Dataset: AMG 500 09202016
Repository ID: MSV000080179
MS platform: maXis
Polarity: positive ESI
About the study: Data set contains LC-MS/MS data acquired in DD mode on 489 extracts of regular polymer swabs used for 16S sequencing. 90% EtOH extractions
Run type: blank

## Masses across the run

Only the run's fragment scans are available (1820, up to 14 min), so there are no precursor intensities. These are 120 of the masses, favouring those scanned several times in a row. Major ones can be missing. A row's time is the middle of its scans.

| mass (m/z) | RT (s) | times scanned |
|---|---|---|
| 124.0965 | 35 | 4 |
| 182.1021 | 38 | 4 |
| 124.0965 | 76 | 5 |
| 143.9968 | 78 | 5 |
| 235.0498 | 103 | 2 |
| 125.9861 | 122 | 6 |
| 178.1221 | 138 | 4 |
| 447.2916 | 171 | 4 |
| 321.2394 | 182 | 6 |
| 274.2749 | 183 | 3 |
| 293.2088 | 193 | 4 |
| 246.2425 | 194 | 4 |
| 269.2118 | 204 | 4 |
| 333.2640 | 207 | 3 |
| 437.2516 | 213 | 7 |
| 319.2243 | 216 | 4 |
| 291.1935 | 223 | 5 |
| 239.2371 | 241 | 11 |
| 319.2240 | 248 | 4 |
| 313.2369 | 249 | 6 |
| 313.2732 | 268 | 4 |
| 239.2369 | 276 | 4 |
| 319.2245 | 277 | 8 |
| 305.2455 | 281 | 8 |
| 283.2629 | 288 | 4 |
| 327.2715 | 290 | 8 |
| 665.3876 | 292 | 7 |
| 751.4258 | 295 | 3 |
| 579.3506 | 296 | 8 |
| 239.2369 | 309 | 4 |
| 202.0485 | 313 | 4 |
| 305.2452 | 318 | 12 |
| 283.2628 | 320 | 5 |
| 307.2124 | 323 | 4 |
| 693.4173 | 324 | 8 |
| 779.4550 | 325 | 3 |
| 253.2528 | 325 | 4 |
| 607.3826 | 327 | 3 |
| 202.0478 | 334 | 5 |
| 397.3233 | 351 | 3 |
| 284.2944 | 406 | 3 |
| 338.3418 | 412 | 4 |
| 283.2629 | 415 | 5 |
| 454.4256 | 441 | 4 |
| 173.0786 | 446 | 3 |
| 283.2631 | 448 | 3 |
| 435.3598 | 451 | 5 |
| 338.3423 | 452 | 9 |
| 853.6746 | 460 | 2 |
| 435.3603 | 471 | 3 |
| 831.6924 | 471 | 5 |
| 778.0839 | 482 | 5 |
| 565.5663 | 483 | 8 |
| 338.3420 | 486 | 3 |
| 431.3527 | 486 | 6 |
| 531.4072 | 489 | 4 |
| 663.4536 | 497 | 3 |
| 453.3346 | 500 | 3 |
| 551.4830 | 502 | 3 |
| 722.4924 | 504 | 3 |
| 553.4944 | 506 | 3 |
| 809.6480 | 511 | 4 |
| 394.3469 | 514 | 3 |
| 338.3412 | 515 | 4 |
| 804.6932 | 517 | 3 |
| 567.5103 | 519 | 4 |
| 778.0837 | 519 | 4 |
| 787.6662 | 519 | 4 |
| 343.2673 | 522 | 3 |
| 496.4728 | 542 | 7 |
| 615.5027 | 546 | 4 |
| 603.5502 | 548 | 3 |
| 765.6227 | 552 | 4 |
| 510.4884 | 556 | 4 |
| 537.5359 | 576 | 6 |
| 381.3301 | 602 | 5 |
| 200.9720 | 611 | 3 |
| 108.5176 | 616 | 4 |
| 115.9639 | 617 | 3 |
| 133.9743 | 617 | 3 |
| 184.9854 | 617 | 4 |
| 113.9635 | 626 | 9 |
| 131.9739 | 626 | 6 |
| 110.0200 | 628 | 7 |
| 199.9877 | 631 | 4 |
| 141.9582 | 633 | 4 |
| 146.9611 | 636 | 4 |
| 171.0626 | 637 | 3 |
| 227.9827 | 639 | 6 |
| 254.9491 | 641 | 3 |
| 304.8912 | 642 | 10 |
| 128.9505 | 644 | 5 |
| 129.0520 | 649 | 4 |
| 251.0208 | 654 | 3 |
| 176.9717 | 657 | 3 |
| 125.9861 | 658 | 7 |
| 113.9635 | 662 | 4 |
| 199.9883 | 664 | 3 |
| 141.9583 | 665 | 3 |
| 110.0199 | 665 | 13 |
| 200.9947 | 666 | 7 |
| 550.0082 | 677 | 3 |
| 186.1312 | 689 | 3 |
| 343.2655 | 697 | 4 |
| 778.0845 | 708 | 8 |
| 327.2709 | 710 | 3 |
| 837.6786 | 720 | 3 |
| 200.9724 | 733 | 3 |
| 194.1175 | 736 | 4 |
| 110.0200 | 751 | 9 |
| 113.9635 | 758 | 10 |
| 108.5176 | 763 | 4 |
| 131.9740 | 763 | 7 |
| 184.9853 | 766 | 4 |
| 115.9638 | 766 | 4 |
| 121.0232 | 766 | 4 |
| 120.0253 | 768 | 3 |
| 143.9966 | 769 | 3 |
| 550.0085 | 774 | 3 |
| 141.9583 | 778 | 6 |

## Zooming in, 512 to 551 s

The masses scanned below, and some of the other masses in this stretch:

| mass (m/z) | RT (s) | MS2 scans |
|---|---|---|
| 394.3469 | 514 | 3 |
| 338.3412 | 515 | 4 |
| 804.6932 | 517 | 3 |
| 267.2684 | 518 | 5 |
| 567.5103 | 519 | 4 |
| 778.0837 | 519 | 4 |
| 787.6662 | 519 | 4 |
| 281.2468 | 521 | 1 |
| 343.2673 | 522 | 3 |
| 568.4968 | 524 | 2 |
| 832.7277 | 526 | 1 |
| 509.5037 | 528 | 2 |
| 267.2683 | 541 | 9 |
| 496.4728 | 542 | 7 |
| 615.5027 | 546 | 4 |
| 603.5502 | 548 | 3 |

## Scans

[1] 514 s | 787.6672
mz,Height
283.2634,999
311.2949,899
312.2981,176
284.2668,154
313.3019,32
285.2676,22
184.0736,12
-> Tentatively CCCCCCCCCCCCCCCCCC(=O)OCCOCCOCCOCCOCCOCCOC(=O)CCCCCCCCCCCCCCC or a related isomer (C46H90O9, [M+H]+). Estimated probability 0.65.
Peak assignments:
283.2634: C18H35O2+
311.2949: C20H39O2+

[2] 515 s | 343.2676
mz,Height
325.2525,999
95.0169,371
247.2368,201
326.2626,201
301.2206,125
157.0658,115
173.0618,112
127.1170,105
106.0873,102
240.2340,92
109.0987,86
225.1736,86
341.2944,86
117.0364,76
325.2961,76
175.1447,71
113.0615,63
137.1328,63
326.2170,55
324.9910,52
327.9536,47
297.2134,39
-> Losses from the precursor: C3H6 to 301.2206. By mass alone: 137.1328 C10H17+. No formula scored well. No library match.

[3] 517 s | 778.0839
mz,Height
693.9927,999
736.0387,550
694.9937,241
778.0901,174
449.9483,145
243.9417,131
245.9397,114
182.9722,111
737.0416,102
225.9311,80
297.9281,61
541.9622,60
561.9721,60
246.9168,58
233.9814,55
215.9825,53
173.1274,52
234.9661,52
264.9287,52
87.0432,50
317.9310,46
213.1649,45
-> Losses from the precursor: C3H6 to 736.0387. By mass alone: 87.0432 C4H7O2+. No formula scored well. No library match.

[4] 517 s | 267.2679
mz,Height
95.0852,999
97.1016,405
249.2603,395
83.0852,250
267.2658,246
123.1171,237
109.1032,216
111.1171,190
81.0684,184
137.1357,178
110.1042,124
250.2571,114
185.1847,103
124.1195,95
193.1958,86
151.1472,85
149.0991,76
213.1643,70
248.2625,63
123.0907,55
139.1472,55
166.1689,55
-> Ion C18H35O+, likely [M+H]+ of C18H34O; structure open. This scan alone may not settle the call. Estimated probability 0.89.
Peak assignments:
83.0852: C6H11+
95.0852: C7H11+
97.1016: C7H13+
111.1171: C8H15+
123.1171: C9H15+
139.1472: C10H19+
151.1472: C11H19+
193.1958: C14H25+ loss of C4H10O
267.2658: C18H35O+ precursor

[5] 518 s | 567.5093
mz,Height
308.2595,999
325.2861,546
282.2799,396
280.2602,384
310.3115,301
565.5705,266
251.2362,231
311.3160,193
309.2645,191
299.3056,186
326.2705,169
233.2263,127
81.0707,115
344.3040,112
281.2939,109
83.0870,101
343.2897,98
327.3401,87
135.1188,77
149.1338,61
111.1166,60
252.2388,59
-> Ion C34H67N2O4+, likely [M+H]+ of C34H66N2O4; structure open. Estimated probability 0.96.
Peak assignments:
81.0707: C6H9+
111.1166: C8H15+
233.2263: C17H29+
251.2362: C17H31O+
281.2939: C18H37N2+
282.2799: C18H36NO+
299.3056: C18H39N2O+
308.2595: C19H34NO2+
310.3115: C20H40NO+
325.2861: C19H37N2O2+
326.2705: C19H36NO3+

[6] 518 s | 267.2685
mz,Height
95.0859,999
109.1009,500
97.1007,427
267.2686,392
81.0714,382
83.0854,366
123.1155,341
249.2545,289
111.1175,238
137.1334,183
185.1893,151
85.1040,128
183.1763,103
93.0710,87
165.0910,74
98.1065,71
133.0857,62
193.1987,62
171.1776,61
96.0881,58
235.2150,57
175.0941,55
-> Ion C18H35O+, likely [M+H]+ of C18H34O; structure open. This scan alone may not settle the call. Estimated probability 0.89.
Peak assignments:
83.0854: C6H11+
95.0859: C7H11+
97.1007: C7H13+
109.1009: C8H13+
111.1175: C8H15+
185.1893: C12H25O+ loss of C6H10
267.2686: C18H35O+ precursor

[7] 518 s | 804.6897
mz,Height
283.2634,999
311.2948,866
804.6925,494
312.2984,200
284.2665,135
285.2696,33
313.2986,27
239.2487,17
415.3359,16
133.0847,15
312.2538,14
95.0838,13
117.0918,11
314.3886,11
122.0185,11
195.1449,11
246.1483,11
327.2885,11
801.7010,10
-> Elutes with scan 1, and together they fit one molecule, C46H90O9, as [M+H]+ there and [M+NH4]+ here. Likely CCCCCCCCCCCCCCCCCC(=O)OCCOCCOCCOCCOCCOCCOC(=O)CCCCCCCCCCCCCCC or a close isomer (C46H90O9, [M+NH4]+). Estimated probability 0.73.
Peak assignments:
283.2634: C18H35O2+
311.2948: C20H39O2+
804.6925: C46H94NO9+ precursor

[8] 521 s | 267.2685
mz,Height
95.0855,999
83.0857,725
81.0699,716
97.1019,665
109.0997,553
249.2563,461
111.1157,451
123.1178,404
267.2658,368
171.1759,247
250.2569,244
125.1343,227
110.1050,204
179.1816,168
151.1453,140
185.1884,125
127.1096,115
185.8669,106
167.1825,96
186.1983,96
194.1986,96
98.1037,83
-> Ion C18H35O+, likely [M+H]+ of C18H34O; structure open. This scan alone may not settle the call. Estimated probability 0.86.
Peak assignments:
81.0699: C6H9+
83.0857: C6H11+
95.0855: C7H11+
97.1019: C7H13+
111.1157: C8H15+
249.2563: C18H33+ loss of H2O
267.2658: C18H35O+ precursor

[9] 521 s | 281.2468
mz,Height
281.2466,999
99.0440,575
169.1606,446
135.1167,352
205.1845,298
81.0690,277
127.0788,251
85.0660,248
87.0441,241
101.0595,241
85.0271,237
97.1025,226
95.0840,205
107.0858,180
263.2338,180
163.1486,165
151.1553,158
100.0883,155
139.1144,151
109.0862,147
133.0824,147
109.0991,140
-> Ion formula C18H33O2+; adduct and structure open.

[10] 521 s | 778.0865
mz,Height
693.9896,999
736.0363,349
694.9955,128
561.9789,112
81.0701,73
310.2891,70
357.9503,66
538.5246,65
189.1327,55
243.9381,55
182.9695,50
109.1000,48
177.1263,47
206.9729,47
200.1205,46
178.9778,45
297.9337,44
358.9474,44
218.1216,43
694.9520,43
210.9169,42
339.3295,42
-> Losses from the precursor: C3H6 to 736.0363. By mass alone: 81.0701 C6H9+. No formula scored well. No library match.

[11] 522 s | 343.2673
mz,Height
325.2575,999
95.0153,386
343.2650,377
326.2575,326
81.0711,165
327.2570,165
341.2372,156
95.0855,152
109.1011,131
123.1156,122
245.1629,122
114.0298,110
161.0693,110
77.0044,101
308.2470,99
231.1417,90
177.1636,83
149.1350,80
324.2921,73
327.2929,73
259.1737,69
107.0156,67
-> Losses from the precursor: H2O to 325.2575. By mass alone: 109.1011 C8H13+, 95.0855 C7H11+. No formula scored well. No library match.

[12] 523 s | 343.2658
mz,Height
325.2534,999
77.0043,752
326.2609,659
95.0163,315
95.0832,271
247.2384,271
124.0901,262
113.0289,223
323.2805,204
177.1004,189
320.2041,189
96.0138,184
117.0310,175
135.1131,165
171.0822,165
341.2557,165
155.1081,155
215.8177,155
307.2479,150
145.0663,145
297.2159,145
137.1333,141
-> Losses from the precursor: H2O to 325.2534. By mass alone: 137.1333 C10H17+. No formula scored well. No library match.

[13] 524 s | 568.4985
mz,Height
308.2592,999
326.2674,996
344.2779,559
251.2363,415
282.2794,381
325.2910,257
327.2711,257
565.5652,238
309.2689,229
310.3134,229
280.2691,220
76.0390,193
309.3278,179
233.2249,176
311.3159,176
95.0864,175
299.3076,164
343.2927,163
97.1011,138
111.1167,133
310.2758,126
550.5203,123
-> By mass alone: 111.1167 C8H15+, 97.1011 C7H13+, 95.0864 C7H11+, 76.0390 C2H6NO2+. No formula scored well. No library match.

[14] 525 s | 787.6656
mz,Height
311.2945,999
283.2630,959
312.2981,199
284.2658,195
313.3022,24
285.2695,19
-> Comes out with scan 7, and the two masses fit one molecule, C46H90O9, as [M+NH4]+ there and [M+H]+ here. Tentatively CCCCCCCCCCCCCCCCCC(=O)OCCOCCOCCOCCOCCOCCOC(=O)CCCCCCCCCCCCCCC or a related isomer (C46H90O9, [M+H]+). Estimated probability 0.65.
Peak assignments:
283.2630: C18H35O2+
311.2945: C20H39O2+

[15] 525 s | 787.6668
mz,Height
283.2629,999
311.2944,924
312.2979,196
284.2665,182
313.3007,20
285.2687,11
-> Comes out with scan 7, and the two masses fit one molecule, C46H90O9, as [M+NH4]+ there and [M+H]+ here. Tentatively CCCCCCCCCCCCCCCCCC(=O)OCCOCCOCCOCCOCCOCCOC(=O)CCCCCCCCCCCCCCC or a related isomer (C46H90O9, [M+H]+). Estimated probability 0.65.
Peak assignments:
283.2629: C18H35O2+
311.2944: C20H39O2+

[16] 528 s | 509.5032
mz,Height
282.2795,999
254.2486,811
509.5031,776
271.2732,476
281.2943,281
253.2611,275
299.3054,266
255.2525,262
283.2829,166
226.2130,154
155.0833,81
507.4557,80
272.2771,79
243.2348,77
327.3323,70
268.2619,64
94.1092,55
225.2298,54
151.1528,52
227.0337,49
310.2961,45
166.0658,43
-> Ion C32H65N2O2+, likely [M+H]+ of C32H64N2O2; structure open. Estimated probability 0.92.
Peak assignments:
254.2486: C16H32NO+
268.2619: C17H34NO+
271.2732: C16H35N2O+
281.2943: C18H37N2+
282.2795: C18H36NO+
299.3054: C18H39N2O+
509.5031: C32H65N2O2+ precursor
Structure candidates for C32H64N2O2 [M+H]+, most likely first:
50% N-[2-(tetradecanoylamino)ethyl]hexadecanamide, CCCCCCCCCCCCCCCC(=O)NCCNC(=O)CCCCCCCCCCCCC
50% not listed

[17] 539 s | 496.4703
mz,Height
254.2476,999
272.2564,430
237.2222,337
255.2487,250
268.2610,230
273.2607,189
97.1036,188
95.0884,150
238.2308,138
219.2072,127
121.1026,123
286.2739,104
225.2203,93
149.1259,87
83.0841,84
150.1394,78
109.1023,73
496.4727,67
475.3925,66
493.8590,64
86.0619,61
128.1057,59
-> Tentative composition C31H62NO3+. Estimated probability 0.56.
Peak assignments:
225.2203: C15H29O+
237.2222: C16H29O+
254.2476: C16H32NO+
272.2564: C16H34NO2+
286.2739: C17H36NO2+
496.4727: C31H62NO3+ precursor

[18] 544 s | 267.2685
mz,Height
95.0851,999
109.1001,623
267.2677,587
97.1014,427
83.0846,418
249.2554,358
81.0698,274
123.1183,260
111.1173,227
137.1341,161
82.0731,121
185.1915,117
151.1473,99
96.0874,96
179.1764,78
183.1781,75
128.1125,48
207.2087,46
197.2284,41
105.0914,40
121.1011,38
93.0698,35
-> Ion formula C18H35O+; adduct and structure open. Estimated probability 1.00.
Peak assignments:
81.0698: C6H9+
83.0846: C6H11+
95.0851: C7H11+
97.1014: C7H13+
109.1001: C8H13+
111.1173: C8H15+
151.1473: C11H19+
267.2677: C18H35O+ precursor

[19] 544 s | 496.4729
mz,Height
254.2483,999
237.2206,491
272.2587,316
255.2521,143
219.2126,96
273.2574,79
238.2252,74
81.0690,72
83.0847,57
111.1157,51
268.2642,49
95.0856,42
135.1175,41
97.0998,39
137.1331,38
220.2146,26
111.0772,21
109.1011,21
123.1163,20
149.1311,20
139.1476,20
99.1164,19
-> Ion C31H62NO3+, likely [M+H]+ of C31H61NO3; structure open. Estimated probability 0.94.
Peak assignments:
81.0690: C6H9+
83.0847: C6H11+
95.0856: C7H11+
111.1157: C8H15+
135.1175: C10H15+
237.2206: C16H29O+
254.2483: C16H32NO+
268.2642: C17H34NO+
272.2587: C16H34NO2+

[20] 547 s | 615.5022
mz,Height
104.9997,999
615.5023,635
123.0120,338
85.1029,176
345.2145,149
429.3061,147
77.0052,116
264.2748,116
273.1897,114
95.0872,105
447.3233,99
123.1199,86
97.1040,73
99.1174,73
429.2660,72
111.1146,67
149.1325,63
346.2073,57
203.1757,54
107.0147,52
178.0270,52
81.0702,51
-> Tentative composition C36H71O5S+. Estimated probability 0.57.
Peak assignments:
77.0052: C2H5OS+
81.0702: C6H9+
99.1174: C7H15+
104.9997: C3H5O2S+
149.1325: C11H17+
273.1897: C15H29O2S+
615.5023: C36H71O5S+ precursor

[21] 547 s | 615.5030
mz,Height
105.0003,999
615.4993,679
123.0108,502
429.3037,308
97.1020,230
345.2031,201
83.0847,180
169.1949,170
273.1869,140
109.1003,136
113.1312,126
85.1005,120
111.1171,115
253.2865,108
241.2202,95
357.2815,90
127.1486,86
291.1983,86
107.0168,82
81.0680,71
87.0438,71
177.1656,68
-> Tentative composition C36H71O5S+. Estimated probability 0.78.
Peak assignments:
83.0847: C6H11+
85.1005: C6H13+
87.0438: C4H7O2+
97.1020: C7H13+
105.0003: C3H5O2S+
107.0168: C3H7O2S+
109.1003: C8H13+
111.1171: C8H15+
123.0108: C3H7O3S+
127.1486: C9H19+
169.1949: C12H25+
273.1869: C15H29O2S+
291.1983: C15H31O3S+
357.2815: C21H41O2S+
429.3037: C24H45O4S+
615.4993: C36H71O5S+ precursor

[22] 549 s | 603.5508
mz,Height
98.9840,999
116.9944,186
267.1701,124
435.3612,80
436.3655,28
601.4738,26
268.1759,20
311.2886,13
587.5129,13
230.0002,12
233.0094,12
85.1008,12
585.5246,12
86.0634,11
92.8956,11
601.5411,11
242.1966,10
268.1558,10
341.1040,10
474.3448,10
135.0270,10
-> Ion C36H76O4P+, likely [M+H]+ of C36H75O4P; structure open. Estimated probability 0.97. Likely class: Organic phosphoric acids and derivatives.
Peak assignments:
98.9840: H4O4P+
267.1701: C12H28O4P+
435.3612: C24H52O4P+
Structure candidates for C36H75O4P [M+H]+, most likely first:
45% tridodecyl phosphate, CCCCCCCCCCCCOP(=O)(OCCCCCCCCCCCC)OCCCCCCCCCCCC
6% tris(2-butyloctyl) phosphate, CCCCCCC(CCCC)COP(=O)(OCC(CCCC)CCCCCC)OCC(CCCC)CCCCCC
6% tris(10-methylundecyl) phosphate, CC(C)CCCCCCCCCOP(=O)(OCCCCCCCCCC(C)C)OCCCCCCCCCC(C)C
5% tris(2,6,8-trimethylnonyl) phosphate, CC(C)CC(C)CCCC(C)COP(=O)(OCC(C)CCCC(C)CC(C)C)OCC(C)CCCC(C)CC(C)C
38% not listed

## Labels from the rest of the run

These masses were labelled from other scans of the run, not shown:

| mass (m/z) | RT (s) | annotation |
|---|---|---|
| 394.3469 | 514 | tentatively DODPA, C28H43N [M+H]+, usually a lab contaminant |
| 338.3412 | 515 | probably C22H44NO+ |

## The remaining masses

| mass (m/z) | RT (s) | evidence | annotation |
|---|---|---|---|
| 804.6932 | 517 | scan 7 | likely CCCCCCCCCCCCCCCCCC(=O)OCCOCCOCCOCCOCCOCCOC(=O)CCCCCCCCCCCCCCC or an isomer, C46H90O9 [M+NH4]+, usually a lab contaminant |
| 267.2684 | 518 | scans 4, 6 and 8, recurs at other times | probably C18H34O [M+H]+ (perhaps background, or a peak's tail) |
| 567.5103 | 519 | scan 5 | probably C34H66N2O4 [M+H]+ |
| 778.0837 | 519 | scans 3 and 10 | no label |
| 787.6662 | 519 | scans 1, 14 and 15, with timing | probably [M+H]+ of the molecule that gives 804.6932 (C46H90O9), usually a lab contaminant |
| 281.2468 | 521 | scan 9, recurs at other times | probably C18H33O2+ (perhaps background, or a peak's tail) |
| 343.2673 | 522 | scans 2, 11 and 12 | no label |
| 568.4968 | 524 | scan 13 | no label |
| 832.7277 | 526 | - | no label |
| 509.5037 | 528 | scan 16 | probably C32H64N2O2 [M+H]+ |
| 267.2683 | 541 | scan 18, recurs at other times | C18H35O+ (perhaps background, or a peak's tail) |
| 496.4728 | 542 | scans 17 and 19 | probably C31H61NO3 [M+H]+ |
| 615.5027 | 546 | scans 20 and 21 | tentatively C36H71O5S+ |
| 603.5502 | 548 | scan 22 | probably C36H75O4P [M+H]+ |

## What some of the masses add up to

- At 517 s, 2 masses probably come from one molecule, likely CCCCCCCCCCCCCCCCCC(=O)OCCOCCOCCOCCOCCOCCOC(=O)CCCCCCCCCCCCCCC or an isomer (C46H90O9), usually a lab contaminant: 804.6932 [M+NH4]+ and 787.6662 [M+H]+.